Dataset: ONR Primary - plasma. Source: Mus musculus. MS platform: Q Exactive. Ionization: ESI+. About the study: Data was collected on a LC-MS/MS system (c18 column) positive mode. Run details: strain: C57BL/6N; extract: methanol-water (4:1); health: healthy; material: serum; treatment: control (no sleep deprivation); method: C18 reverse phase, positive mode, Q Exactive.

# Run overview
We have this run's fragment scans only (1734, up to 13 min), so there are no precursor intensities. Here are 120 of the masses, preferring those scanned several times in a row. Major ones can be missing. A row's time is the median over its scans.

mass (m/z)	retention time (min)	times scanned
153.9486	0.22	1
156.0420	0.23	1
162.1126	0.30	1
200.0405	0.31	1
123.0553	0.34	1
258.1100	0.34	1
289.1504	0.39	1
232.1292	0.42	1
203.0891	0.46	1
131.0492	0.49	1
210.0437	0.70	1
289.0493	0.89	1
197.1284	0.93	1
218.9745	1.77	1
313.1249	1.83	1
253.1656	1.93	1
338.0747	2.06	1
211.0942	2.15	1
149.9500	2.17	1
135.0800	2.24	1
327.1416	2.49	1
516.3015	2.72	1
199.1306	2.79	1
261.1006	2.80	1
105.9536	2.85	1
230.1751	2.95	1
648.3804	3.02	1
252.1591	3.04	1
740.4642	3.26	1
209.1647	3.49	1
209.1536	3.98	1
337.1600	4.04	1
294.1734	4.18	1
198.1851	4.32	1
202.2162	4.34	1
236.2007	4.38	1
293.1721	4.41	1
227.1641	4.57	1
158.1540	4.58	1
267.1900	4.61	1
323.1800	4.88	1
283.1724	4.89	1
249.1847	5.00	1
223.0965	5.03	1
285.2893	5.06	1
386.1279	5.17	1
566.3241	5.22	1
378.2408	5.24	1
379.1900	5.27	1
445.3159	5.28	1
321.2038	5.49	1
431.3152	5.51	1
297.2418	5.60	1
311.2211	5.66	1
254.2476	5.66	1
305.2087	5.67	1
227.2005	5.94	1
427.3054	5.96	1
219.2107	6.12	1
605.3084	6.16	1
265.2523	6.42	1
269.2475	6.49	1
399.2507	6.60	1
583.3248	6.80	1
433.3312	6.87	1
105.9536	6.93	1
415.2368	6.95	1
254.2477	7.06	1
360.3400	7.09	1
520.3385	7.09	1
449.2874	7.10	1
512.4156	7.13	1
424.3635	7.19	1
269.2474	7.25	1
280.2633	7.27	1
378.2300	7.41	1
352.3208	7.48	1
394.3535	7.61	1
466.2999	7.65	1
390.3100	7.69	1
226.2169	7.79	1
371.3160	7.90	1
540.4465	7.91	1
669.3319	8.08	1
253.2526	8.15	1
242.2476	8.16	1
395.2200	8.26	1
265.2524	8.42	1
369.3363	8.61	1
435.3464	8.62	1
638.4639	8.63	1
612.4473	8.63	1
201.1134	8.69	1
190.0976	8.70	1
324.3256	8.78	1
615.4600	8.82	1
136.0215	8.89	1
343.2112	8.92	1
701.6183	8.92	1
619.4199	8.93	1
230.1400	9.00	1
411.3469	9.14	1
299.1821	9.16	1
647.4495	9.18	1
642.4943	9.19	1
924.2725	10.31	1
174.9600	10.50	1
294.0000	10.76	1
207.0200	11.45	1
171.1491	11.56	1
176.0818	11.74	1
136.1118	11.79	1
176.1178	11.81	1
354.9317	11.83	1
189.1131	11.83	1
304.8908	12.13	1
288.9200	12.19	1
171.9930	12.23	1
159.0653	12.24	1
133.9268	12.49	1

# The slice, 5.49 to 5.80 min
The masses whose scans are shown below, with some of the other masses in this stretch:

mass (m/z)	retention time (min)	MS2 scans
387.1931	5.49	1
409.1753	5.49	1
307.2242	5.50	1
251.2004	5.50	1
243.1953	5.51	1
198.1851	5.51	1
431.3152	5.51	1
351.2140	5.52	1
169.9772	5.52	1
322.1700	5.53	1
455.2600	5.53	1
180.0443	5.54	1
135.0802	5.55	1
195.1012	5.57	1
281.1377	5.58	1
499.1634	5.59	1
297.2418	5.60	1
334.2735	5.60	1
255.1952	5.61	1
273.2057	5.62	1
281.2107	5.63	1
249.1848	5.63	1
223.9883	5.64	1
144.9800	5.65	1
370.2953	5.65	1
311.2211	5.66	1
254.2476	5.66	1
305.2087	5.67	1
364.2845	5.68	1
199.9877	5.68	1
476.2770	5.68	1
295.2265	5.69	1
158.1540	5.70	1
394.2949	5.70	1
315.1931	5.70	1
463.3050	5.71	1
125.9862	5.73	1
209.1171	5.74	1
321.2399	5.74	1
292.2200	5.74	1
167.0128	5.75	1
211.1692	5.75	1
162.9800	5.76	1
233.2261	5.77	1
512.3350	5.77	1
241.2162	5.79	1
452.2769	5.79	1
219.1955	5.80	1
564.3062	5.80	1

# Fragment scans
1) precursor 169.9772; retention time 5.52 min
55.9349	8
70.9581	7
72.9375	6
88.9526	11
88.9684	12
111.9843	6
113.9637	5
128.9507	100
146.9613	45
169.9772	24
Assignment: Likely inorganic or metal-containing ion.

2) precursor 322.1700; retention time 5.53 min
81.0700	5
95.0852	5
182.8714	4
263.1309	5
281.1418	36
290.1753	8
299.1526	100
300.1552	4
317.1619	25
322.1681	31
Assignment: Low-mass fragments fit 95.0852 C7H11+, 81.0700 C6H9+.

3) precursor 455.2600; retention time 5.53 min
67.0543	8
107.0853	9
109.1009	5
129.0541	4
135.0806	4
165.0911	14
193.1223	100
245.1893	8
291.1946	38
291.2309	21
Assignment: Low-mass fragments fit 109.1009 C8H13+, 107.0853 C8H11+, 67.0543 C5H7+.

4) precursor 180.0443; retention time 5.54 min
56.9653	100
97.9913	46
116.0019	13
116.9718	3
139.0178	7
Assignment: Probably not a sample metabolite as such: calcium adduct ion, CaC6H10N3O+.

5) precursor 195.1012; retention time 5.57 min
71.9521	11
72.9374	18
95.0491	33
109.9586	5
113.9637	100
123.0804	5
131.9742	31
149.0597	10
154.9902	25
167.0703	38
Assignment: Neutral losses: C2H4 to 167.0703, C2H6O to 149.0597. C11H15O3+; most likely C11H14O3 as [M+H]+. No structure assigned. Some main peaks are unassigned, so the spectrum may be mixed.

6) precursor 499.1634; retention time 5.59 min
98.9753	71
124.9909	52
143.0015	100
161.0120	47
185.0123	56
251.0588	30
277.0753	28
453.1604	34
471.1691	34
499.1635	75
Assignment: Neutral losses: CO to 471.1691.

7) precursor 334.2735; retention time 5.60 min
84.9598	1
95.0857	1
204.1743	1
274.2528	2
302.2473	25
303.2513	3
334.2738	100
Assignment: Neutral losses: CH4O to 302.2473. C21H36NO2+; most likely C21H35NO2 as [M+H]+. No structure assigned.

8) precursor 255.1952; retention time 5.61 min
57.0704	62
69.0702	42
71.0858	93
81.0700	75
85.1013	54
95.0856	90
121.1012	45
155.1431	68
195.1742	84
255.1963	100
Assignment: Peaks explained: 155.1431 C10H19O+, 95.0856 C7H11+, 85.1013 C6H13+, 81.0700 C6H9+, 71.0858 C5H11+, 57.0704 C4H9+. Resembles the [M+H-H2O]+ spectrum of 8-hydroxy-8-(3-octyloxiran-2-yl)octanoic acid (CCCCCCCCC1OC1C(O)CCCCCCC(=O)O, m/z 297.2424); the precursor differs by -C3H6. That gives C15H27O3+. The scaffold is a hypothesis.

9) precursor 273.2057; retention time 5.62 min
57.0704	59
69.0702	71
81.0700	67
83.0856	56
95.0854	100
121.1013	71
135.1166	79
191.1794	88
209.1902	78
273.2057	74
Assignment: C15H29O4+; most likely C15H28O4 as [M+H]+. No structure assigned. Likely class: Fatty Acyls.
Structure candidates for C15H28O4 [M+H]+, most likely first: Pentadecanedioic acid, O=C(O)CCCCCCCCCCCCCC(=O)O, p=0.46 | not listed, p=0.54

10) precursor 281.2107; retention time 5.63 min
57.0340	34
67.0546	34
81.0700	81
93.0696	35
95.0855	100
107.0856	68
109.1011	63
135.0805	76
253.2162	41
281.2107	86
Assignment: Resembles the [M+H-H2O]+ spectrum of FA 18:1;O2 (m/z 297.2424); the precursor differs by -CH4. Ion formula C17H29O3+. The link is tentative.

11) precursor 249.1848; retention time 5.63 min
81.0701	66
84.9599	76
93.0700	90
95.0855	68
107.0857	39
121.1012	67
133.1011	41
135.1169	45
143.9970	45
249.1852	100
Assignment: Ion formula C16H25O2+; adduct and structure open.

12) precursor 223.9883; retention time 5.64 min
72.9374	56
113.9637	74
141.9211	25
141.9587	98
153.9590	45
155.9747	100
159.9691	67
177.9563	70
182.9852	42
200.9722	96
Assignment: Likely inorganic or metal-containing ion.

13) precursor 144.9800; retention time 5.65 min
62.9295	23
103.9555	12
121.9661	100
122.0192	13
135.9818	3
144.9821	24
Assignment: Likely inorganic or metal-containing ion.

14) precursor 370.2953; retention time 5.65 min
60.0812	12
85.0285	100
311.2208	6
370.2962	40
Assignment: Fragments: 311.2208 C18H31O4+, 85.0285 C4H5O2+, 60.0812 C3H10N+. CAR 14:1, C21H39NO4, [M+H]+; acylcarnitine by its class-specific fragments. The chain is known only by its carbons and double bonds.

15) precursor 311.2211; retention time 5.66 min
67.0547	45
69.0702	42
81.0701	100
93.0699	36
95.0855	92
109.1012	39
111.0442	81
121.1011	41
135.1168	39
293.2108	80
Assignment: Fragments: 111.0442 C6H7O2+, 95.0855 C7H11+, 81.0701 C6H9+. Ion formula C18H31O4+; adduct and structure open.

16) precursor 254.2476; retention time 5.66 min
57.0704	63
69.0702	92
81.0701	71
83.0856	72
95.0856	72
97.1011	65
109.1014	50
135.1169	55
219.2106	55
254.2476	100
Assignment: Neutral losses: H2O + NH3 to 219.2106. C16H32NO+; most likely C16H31NO as [M+H]+. No structure assigned. Likely class: Fatty Acyls.

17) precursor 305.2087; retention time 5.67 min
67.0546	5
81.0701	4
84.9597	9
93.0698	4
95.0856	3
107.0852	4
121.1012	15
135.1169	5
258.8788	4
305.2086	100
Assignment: Ion formula C17H30NaO3+; adduct and structure open. Another ion of the same compound would help confirm this.

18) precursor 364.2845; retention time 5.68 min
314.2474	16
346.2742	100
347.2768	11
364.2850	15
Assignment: C22H38NO3+; most likely C22H37NO3 as [M+H]+. No structure assigned.

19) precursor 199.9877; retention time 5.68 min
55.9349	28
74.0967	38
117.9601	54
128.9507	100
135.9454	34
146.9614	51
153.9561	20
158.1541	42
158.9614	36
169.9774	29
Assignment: Probably not a sample metabolite as such: iron adduct ion, FeC5H8N2O3+.

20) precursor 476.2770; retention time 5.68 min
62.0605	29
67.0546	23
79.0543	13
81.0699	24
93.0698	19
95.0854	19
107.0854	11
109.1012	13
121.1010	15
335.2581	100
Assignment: [M+H]+ of LPE 18:3, C23H42NO7P (rule-based lipid annotation). The chain is known only by its carbons and double bonds.

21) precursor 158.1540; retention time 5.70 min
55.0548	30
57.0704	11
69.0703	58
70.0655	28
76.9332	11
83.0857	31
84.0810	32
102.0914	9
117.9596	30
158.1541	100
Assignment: Fragments: 84.0810 C5H10N+, 83.0857 C6H11+, 69.0703 C5H9+, 55.0548 C4H7+. Ion formula C9H20NO+; adduct and structure open.

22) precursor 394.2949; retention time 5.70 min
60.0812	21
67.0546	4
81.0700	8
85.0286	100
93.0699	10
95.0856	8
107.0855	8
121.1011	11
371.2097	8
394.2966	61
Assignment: Ion formula C23H40NO4+; adduct and structure open. Likely class: Fatty Acyls.

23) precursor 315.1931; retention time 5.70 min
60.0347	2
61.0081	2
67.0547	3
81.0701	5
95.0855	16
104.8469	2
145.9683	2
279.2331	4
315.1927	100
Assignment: Assigned product ions: 95.0855 C7H11+, 81.0701 C6H9+, 67.0547 C5H7+. Ion formula probably C18H28NaO3+.

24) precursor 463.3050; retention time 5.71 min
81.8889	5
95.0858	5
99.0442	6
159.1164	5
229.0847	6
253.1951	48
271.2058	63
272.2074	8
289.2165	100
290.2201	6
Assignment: Assigned ions: 289.2165 C19H29O2+, 271.2058 C19H27O+. C27H43O6+; most likely C27H42O6 as [M+H]+. No structure assigned.

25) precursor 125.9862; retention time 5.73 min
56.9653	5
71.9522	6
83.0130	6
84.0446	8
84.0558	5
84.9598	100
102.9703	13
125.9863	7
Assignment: Probably not a sample metabolite as such: calcium adduct ion, CaC3H4NO2+.

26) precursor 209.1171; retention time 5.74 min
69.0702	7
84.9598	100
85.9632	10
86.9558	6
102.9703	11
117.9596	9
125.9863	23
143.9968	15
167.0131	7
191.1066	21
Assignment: Neutral losses: H2O to 191.1066. Assigned product ions: 191.1066 C12H15O2+, 69.0702 C5H9+. Ion formula probably C12H17O3+. Some main peaks are unassigned, so the spectrum may be mixed.

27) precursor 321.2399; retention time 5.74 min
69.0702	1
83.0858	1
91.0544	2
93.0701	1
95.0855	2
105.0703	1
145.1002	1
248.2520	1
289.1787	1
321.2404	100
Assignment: Assigned product ions: 95.0855 C7H11+, 91.0544 C7H7+. Ion formula probably C18H34NaO3+.
Structure candidates for C18H34O3 [M+Na]+, most likely first: FA 18:1+1O, CCCCCCCCC1OC1CCCCCCCC(=O)O, p=0.23 | not listed, p=0.77

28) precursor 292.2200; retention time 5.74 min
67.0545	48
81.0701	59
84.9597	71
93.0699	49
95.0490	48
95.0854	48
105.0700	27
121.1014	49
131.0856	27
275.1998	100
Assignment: Low-mass fragments fit 81.0701 C6H9+, 67.0545 C5H7+.

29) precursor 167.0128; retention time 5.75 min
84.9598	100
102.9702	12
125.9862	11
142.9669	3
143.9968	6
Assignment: Likely inorganic or metal-containing ion.

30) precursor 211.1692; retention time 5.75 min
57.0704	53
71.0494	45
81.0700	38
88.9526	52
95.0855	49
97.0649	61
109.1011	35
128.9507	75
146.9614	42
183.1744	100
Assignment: Neutral losses: CO to 183.1744. Ion formula probably C13H23O2+.

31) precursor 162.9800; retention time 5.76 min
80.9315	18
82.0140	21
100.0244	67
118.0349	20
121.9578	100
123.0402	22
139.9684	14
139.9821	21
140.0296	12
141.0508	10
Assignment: No confident match or formula.

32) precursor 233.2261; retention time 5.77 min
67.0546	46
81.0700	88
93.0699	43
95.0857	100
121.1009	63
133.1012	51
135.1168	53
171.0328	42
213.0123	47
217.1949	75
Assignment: Ion formula C17H29+; adduct and structure open.

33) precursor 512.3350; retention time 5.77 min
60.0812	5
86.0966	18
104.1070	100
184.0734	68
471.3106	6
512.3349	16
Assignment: Fragments: 184.0734 C5H15NO4P+, 104.1070 C5H14NO+, 86.0966 C5H12N+, 60.0812 C3H10N+. Tentatively the lipid LPC 16:0;O (C24H50NO8P, [M+H]+).

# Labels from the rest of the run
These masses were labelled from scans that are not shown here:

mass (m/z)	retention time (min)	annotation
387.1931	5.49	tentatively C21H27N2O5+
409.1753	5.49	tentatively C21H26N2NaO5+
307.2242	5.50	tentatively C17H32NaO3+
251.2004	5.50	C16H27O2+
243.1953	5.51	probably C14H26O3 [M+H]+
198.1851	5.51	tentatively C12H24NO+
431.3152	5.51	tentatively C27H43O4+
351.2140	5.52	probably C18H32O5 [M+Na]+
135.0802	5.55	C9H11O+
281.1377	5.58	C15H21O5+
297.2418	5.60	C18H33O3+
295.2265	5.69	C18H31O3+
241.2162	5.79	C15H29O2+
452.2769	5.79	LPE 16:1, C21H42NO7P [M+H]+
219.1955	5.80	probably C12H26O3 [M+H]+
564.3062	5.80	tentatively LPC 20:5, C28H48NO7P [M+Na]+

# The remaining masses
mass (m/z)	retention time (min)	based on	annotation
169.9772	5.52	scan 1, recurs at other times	probably an inorganic or metal-containing ion (perhaps background, or a peak's tail)
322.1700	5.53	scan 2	unassigned
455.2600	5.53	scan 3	unassigned
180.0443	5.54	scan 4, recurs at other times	probably a calcium adduct ion (perhaps background, or a peak's tail)
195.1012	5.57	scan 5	probably C11H14O3 [M+H]+ (the spectrum may be mixed)
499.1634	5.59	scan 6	unassigned
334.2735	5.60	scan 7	probably C21H35NO2 [M+H]+
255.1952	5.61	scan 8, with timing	probably [M+H-H2O]+ of the molecule that gives 273.2057 (C15H28O4)
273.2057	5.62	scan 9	probably C15H28O4 [M+H]+
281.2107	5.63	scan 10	C17H29O3+
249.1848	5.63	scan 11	C16H25O2+
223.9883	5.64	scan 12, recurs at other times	probably an inorganic or metal-containing ion (perhaps background, or a peak's tail)
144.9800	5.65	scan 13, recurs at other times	probably an inorganic or metal-containing ion (perhaps background, or a peak's tail)
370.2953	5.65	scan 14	CAR 14:1, C21H39NO4 [M+H]+
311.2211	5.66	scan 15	C18H31O4+
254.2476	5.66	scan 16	probably C16H31NO [M+H]+
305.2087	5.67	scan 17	probably C17H30NaO3+
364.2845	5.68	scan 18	probably C22H37NO3 [M+H]+
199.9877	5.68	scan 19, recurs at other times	probably an iron adduct ion (perhaps background, or a peak's tail)
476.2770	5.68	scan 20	LPE 18:3, C23H42NO7P [M+H]+
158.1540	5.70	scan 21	C9H20NO+
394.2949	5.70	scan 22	C23H40NO4+
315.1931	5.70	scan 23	tentatively C18H28NaO3+
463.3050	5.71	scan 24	probably C27H42O6 [M+H]+
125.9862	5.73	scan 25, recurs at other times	probably a calcium adduct ion (perhaps background, or a peak's tail)
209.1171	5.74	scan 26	tentatively C12H17O3+ (the spectrum may be mixed)
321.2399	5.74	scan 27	tentatively C18H34NaO3+
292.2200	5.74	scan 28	unassigned
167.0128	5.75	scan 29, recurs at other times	probably an inorganic or metal-containing ion (perhaps background, or a peak's tail)
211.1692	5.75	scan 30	tentatively C13H23O2+
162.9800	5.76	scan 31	unassigned
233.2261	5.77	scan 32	C17H29+
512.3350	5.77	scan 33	tentatively LPC 16:0;O, C24H50NO8P [M+H]+

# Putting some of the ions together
- At 5.62 min, 2 masses probably come from one molecule, C15H28O4: 273.2057 [M+H]+ and 255.1952 [M+H-H2O]+.